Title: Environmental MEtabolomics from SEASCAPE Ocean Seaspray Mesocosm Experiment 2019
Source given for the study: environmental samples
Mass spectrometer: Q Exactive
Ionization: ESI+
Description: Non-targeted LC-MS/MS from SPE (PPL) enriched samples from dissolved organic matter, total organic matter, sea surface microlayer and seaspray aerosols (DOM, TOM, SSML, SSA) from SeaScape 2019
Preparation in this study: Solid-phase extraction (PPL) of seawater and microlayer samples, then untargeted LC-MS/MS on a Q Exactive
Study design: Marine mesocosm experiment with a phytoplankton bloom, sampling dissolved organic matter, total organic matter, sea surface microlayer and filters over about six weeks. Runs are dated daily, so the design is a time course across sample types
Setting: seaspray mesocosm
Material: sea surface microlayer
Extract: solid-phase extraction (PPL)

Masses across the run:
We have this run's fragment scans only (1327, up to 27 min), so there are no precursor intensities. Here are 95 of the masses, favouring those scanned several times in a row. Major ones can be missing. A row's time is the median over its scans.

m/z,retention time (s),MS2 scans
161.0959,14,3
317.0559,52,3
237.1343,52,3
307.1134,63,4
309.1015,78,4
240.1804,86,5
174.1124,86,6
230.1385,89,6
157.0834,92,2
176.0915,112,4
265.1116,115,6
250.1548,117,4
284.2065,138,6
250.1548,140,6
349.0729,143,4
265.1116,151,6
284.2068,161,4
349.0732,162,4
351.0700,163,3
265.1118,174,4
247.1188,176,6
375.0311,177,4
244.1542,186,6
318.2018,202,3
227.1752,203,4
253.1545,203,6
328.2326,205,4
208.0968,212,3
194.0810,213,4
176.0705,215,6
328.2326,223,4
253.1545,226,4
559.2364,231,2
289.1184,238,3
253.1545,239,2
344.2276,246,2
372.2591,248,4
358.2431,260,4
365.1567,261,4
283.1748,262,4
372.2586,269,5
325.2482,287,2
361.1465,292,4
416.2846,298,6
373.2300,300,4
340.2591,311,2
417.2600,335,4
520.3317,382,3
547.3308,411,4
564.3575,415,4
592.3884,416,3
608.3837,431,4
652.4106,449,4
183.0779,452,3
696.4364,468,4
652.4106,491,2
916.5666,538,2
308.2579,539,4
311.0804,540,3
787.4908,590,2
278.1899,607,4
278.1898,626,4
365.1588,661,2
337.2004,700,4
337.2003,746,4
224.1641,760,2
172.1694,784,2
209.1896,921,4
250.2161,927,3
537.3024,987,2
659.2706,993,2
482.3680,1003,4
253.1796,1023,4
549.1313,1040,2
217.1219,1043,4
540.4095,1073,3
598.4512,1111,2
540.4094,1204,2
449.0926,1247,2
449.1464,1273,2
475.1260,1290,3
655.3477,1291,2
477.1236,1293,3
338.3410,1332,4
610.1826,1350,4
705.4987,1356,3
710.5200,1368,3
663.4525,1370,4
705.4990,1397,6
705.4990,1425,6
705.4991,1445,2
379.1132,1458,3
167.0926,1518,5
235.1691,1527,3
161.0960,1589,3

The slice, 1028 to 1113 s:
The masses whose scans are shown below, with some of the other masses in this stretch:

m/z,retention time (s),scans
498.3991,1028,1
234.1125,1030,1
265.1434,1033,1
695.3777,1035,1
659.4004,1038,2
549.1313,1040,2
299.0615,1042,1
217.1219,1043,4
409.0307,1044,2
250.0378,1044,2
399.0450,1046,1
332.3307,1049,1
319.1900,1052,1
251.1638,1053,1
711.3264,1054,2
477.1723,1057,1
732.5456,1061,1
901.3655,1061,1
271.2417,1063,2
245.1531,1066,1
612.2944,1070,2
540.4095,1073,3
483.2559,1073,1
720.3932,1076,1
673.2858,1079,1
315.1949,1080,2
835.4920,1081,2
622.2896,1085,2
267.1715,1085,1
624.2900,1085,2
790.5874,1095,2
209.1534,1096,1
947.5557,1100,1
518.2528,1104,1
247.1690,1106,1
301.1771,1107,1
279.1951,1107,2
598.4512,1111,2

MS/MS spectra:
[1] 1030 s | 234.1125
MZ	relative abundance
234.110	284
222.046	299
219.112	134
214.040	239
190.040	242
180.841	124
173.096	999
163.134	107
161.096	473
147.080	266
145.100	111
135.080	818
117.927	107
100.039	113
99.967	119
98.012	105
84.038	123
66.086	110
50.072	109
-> Best ion formula, uncertain: C13H16NO3+. The call may need more than this one scan. Confidence 0.53.
Peak formulas, by exact mass: m/z 234.110 precursor; m/z 173.096 C12H13O+ (loss of CH3NO2); m/z 161.096 C11H13O+ (loss of C2H3NO2); m/z 147.080 C10H11O+ (loss of C3H5NO2); m/z 145.100 C11H13+ (loss of C2H3NO3); m/z 135.080 C9H11O+ (loss of C4H5NO2); m/z 100.039 C4H6NO2+

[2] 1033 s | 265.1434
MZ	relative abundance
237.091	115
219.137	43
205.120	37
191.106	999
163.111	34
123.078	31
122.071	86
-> Candidate ion formulas, none certain: C15H21O4+ 0.56. Assuming C15H21O4+: assigned product ions: 219.137 C14H19O2+, 191.106 C12H15O2+. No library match.

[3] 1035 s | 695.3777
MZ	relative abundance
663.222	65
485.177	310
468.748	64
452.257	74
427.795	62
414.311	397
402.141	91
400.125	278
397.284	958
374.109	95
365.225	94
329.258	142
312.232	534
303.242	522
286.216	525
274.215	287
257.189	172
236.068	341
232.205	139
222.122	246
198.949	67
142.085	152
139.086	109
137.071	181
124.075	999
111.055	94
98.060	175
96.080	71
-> Fragments with one fitting formula: 139.086 C7H11N2O+, 137.071 C7H9N2O+, 124.075 C7H10NO+, 111.055 C5H7N2O+, 98.060 C5H8NO+. No formula scored well. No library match.

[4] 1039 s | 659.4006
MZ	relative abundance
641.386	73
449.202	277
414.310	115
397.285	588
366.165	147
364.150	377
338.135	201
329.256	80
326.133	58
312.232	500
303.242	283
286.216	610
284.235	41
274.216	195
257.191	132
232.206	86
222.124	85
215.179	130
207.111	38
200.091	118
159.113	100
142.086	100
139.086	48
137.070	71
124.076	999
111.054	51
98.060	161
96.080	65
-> Fragments with one fitting formula: 142.086 C7H12NO2+, 124.076 C7H10NO+, 111.054 C5H7N2O+, 98.060 C5H8NO+. Candidate ion formulas, none certain: C35H55N4O8+ 0.09. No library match.

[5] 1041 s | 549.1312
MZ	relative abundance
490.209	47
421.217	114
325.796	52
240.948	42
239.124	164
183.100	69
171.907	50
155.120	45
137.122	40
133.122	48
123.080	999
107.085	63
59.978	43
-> Fragments with one fitting formula: 123.080 C8H11O+, 107.085 C8H11+. No formula scored well. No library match.

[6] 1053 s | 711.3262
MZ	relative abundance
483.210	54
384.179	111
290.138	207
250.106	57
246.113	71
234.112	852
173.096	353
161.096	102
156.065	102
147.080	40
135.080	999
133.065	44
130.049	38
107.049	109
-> Best ion formula, uncertain: C41H47N2O9+. Confidence 0.71.
Peak formulas, by exact mass: m/z 483.210 C26H31N2O7+; m/z 384.179 C22H26NO5+; m/z 290.138 C16H20NO4+; m/z 250.106 C13H16NO4+; m/z 234.112 C13H16NO3+; m/z 173.096 C12H13O+; m/z 161.096 C11H13O+; m/z 156.065 C7H10NO3+; m/z 147.080 C10H11O+; m/z 135.080 C9H11O+; m/z 133.065 C9H9O+; m/z 107.049 C7H7O+

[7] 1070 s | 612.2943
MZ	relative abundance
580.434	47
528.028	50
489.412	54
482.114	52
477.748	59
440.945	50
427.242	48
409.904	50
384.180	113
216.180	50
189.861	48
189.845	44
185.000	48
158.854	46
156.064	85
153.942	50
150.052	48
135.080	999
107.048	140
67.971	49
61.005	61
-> Best ion formula, uncertain: C37H42NO7+. This scan alone may not settle the call. Confidence 0.74.
Peak formulas, by exact mass: m/z 427.242 C33H31+; m/z 384.180 C22H26NO5+; m/z 156.064 C7H10NO3+; m/z 135.080 C9H11O+; m/z 107.048 C7H7O+

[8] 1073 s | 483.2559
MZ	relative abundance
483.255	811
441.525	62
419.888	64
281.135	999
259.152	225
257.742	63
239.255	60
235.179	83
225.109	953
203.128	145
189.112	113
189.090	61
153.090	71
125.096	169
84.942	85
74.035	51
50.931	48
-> Ion C23H40NaO9+, likely [M+Na]+ of C23H40O9; structure open. Confidence 0.97.
Peak formulas, by exact mass: m/z 483.255 precursor; m/z 281.135 C13H22NaO5+; m/z 259.152 C11H24NaO5+; m/z 225.109 C10H18NaO4+; m/z 189.112 C9H17O4+; m/z 189.090 C12H13O2+; m/z 153.090 C9H13O2+; m/z 125.096 C8H13O+

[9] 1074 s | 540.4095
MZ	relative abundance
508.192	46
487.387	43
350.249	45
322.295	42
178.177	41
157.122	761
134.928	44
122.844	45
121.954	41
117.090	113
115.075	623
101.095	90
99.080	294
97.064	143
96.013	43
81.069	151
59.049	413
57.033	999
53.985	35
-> Ion C27H58NO9+, likely [M+NH4]+ of C27H54O9; structure open. Confidence 0.90.
Peak formulas, by exact mass: m/z 157.122 C9H17O2+; m/z 117.090 C6H13O2+; m/z 115.075 C6H11O2+; m/z 101.095 C6H13O+; m/z 99.080 C6H11O+; m/z 97.064 C6H9O+; m/z 81.069 C6H9+; m/z 59.049 C3H7O+; m/z 57.033 C3H5O+
Ranked candidates for C27H54O9 [M+NH4]+: C=CCOCC(C)OCC(C)OCC(C)OCC(C)OCC(C)OCC(C)OCC(C)OCC(C)O (in silico) (0.19); C=CCOC(C)COC(C)COC(C)COC(C)COC(C)COC(C)COC(C)COC(C)CO (in silico) (0.03); something else (0.78)

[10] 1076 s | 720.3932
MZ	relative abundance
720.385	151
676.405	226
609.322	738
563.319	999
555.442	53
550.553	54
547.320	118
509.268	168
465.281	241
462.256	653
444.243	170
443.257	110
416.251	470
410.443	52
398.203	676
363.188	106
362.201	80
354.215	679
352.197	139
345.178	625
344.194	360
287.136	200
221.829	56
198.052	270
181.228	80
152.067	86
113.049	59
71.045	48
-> Ion C37H55N5NaO8+, likely [M+Na]+ of C37H55N5O8; structure open. Confidence 0.93.
Peak formulas, by exact mass: m/z 720.385 precursor; m/z 676.405 C36H55N5NaO6+ (loss of CO2); m/z 609.322 C31H46N4NaO7+; m/z 563.319 C30H44N4NaO5+; m/z 509.268 C34H37O4+; m/z 443.257 C30H35O3+; m/z 362.201 C12H29N5NaO6+; m/z 354.215 C19H29N3NaO2+; m/z 345.178 C17H26N2NaO4+; m/z 344.194 C17H27N3NaO3+; m/z 287.136 C14H20N2NaO3+; m/z 198.052 C10H9NNaO2+; m/z 152.067 C6H11NNaO2+

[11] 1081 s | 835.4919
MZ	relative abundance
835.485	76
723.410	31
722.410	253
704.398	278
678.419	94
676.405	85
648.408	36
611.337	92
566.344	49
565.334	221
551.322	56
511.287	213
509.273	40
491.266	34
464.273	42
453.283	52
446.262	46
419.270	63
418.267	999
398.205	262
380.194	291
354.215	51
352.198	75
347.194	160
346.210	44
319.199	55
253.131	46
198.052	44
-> Ion C43H68N6NaO9+, likely [M+Na]+ of C43H68N6O9; structure open. Confidence 0.93. Likely class: Peptidomimetics.
Peak formulas, by exact mass: m/z 835.485 precursor; m/z 704.398 C37H55N5NaO7+; m/z 446.262 C22H37N3NaO5+; m/z 418.267 C21H37N3NaO4+; m/z 398.205 C20H29N3NaO4+; m/z 380.194 C20H27N3NaO3+; m/z 346.210 C17H29N3NaO3+; m/z 319.199 C16H28N2NaO3+; m/z 253.131 C14H18N2NaO+; m/z 198.052 C10H9NNaO2+

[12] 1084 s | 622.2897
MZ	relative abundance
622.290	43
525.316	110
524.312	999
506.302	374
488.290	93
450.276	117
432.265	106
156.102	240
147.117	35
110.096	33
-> Precursor loses H3PO4 to 524.312. Fragments with one fitting formula: 156.102 C8H14NO2+. No formula scored well. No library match.

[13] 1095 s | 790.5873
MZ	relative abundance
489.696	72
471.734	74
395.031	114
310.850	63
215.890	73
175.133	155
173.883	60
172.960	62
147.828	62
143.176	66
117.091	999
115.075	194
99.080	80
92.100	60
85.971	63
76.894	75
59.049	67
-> Tentatively CC(O)COC(C)COC(C)COC(C)COC(C)COC(C)COC(C)COC(C)COC(C)COC(C)COC(C)COC(C)COC(C)CO (C39H80O14, [M+NH4]+). This scan alone may not settle the call. Confidence 0.66.
Peak formulas, by exact mass: m/z 175.133 C9H19O3+; m/z 117.091 C6H13O2+; m/z 115.075 C6H11O2+; m/z 99.080 C6H11O+; m/z 59.049 C3H7O+
Ranked candidates for C39H80O14 [M+NH4]+: CC(O)COC(C)COC(C)COC(C)COC(C)COC(C)COC(C)COC(C)COC(C)COC(C)COC(C)COC(C)COC(C)CO (0.66); something else (0.34)

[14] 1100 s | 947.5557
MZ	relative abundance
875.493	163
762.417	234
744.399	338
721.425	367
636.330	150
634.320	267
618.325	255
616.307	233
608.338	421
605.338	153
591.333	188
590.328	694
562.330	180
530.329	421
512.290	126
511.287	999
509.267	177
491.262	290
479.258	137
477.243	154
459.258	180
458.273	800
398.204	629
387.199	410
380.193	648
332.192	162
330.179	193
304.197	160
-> Best ion formula, uncertain: C48H76N8NaO10+. Confidence 0.51.
Peak formulas, by exact mass: m/z 332.192 C13H26N5O5+; m/z 304.197 C12H26N5O4+

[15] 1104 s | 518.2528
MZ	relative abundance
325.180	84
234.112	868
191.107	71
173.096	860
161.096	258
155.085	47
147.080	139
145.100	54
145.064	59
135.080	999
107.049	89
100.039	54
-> Best ion formula, uncertain: C31H36NO6+. Confidence 0.58.
Peak formulas, by exact mass: m/z 325.180 C21H25O3+; m/z 234.112 C13H16NO3+; m/z 191.107 C12H15O2+; m/z 173.096 C12H13O+; m/z 161.096 C11H13O+; m/z 155.085 C12H11+; m/z 147.080 C10H11O+; m/z 145.100 C11H13+; m/z 145.064 C10H9O+; m/z 135.080 C9H11O+; m/z 107.049 C7H7O+; m/z 100.039 C4H6NO2+
Ranked candidates for C31H35NO6 [M+H]+: C=CCc1ccccc1OCC(O)COc1ccc(C(C)(C)c2ccc(OCC3CNC(=O)O3)cc2)cc1 (in silico) (0.13); something else (0.87)

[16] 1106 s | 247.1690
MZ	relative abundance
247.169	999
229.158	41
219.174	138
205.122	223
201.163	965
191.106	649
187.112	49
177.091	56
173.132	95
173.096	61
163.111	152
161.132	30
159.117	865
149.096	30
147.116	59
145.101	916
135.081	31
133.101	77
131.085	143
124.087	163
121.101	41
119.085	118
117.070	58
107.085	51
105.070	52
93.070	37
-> The ion is C16H23O2+. Confidence 1.00.
Peak formulas, by exact mass: m/z 247.169 precursor; m/z 229.158 C16H21O+ (loss of H2O); m/z 219.174 C15H23O+ (loss of CO); m/z 205.122 C13H17O2+ (loss of C3H6); m/z 201.163 C15H21+ (loss of CH2O2); m/z 191.106 C12H15O2+ (loss of C4H8); m/z 187.112 C13H15O+ (loss of C3H8O); m/z 177.091 C11H13O2+ (loss of C5H10); m/z 173.132 C13H17+ (loss of C3H6O2); m/z 173.096 C12H13O+ (loss of C4H10O); m/z 163.111 C11H15O+ (loss of C5H8O); m/z 159.117 C12H15+ (loss of C4H8O2); m/z 147.116 C11H15+; m/z 145.101 C11H13+; m/z 133.101 C10H13+; m/z 131.085 C10H11+; m/z 121.101 C9H13+; m/z 119.085 C9H11+; m/z 117.070 C9H9+; m/z 107.085 C8H11+; m/z 105.070 C8H9+

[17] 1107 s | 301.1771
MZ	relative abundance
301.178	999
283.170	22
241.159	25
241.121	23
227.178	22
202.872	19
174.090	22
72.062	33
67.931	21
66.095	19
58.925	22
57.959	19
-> The ion is C17H26NaO3+. Another ion of the same compound would help confirm this.

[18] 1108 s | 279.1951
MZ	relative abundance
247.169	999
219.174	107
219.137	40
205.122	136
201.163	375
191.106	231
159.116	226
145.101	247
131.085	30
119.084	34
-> The ion is C17H27O3+. Confidence 1.00.
Peak formulas, by exact mass: m/z 247.169 C16H23O2+ (loss of CH4O); m/z 219.174 C15H23O+ (loss of C2H4O2); m/z 219.137 C14H19O2+ (loss of C3H8O); m/z 205.122 C13H17O2+ (loss of C4H10O); m/z 201.163 C15H21+ (loss of C2H6O3); m/z 191.106 C12H15O2+ (loss of C5H12O); m/z 159.116 C12H15+; m/z 145.101 C11H13+

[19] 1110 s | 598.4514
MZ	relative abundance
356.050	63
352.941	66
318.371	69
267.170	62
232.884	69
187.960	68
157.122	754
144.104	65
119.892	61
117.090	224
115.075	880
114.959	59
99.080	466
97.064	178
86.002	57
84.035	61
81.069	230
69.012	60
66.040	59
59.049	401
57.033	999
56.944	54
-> Ion C30H64NO10+, likely [M+NH4]+ of C30H60O10; structure open. Confidence 0.93. Likely class: Organooxygen compounds.
Peak formulas, by exact mass: m/z 157.122 C9H17O2+; m/z 117.090 C6H13O2+; m/z 115.075 C6H11O2+; m/z 99.080 C6H11O+; m/z 97.064 C6H9O+; m/z 81.069 C6H9+; m/z 59.049 C3H7O+; m/z 57.033 C3H5O+
Ranked candidates for C30H60O10 [M+NH4]+: C=CCOCC(C)OCC(C)OCC(C)OCC(C)OCC(C)OCC(C)OCC(C)OCC(C)OCC(C)O (in silico) (0.18); C=CCOC(C)COC(C)COC(C)COC(C)COC(C)COC(C)COC(C)COC(C)COC(C)CO (in silico) (0.05); something else (0.77)

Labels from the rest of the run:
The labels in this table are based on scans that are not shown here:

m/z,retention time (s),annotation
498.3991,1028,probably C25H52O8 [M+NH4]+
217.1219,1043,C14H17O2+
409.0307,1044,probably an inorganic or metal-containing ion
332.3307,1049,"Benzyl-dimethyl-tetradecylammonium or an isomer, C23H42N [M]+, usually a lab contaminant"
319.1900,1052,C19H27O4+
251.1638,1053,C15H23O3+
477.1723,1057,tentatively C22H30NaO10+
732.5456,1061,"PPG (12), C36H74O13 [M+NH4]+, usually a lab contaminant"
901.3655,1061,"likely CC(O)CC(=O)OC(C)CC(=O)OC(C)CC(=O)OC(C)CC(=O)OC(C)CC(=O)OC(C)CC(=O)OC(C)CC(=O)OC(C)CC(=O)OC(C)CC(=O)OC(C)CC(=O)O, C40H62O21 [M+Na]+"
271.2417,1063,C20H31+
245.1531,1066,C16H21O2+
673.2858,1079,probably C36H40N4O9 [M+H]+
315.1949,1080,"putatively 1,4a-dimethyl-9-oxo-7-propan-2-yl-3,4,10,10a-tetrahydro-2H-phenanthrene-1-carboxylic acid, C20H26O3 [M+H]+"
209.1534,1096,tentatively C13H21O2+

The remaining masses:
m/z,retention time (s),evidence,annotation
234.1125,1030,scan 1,tentatively C13H16NO3+
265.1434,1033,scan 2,no label
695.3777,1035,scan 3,no label
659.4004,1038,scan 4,no label
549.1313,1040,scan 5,no label
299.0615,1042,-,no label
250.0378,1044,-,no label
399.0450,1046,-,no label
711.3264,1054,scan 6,tentatively C41H47N2O9+
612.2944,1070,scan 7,tentatively C37H42NO7+
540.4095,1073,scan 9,probably C27H54O9 [M+NH4]+
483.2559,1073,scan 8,probably C23H40O9 [M+Na]+
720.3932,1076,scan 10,probably C37H55N5O8 [M+Na]+
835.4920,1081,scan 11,probably C43H68N6O9 [M+Na]+
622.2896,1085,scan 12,no label
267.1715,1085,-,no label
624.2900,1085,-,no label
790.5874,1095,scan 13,"tentatively CC(O)COC(C)COC(C)COC(C)COC(C)COC(C)COC(C)COC(C)COC(C)COC(C)COC(C)COC(C)COC(C)CO, C39H80O14 [M+NH4]+, usually a lab contaminant"
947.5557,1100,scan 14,tentatively C48H76N8NaO10+
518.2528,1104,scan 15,tentatively C31H36NO6+
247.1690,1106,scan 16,C16H23O2+
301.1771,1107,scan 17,probably C17H26NaO3+
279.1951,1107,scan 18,C17H27O3+
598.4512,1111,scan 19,probably C30H60O10 [M+NH4]+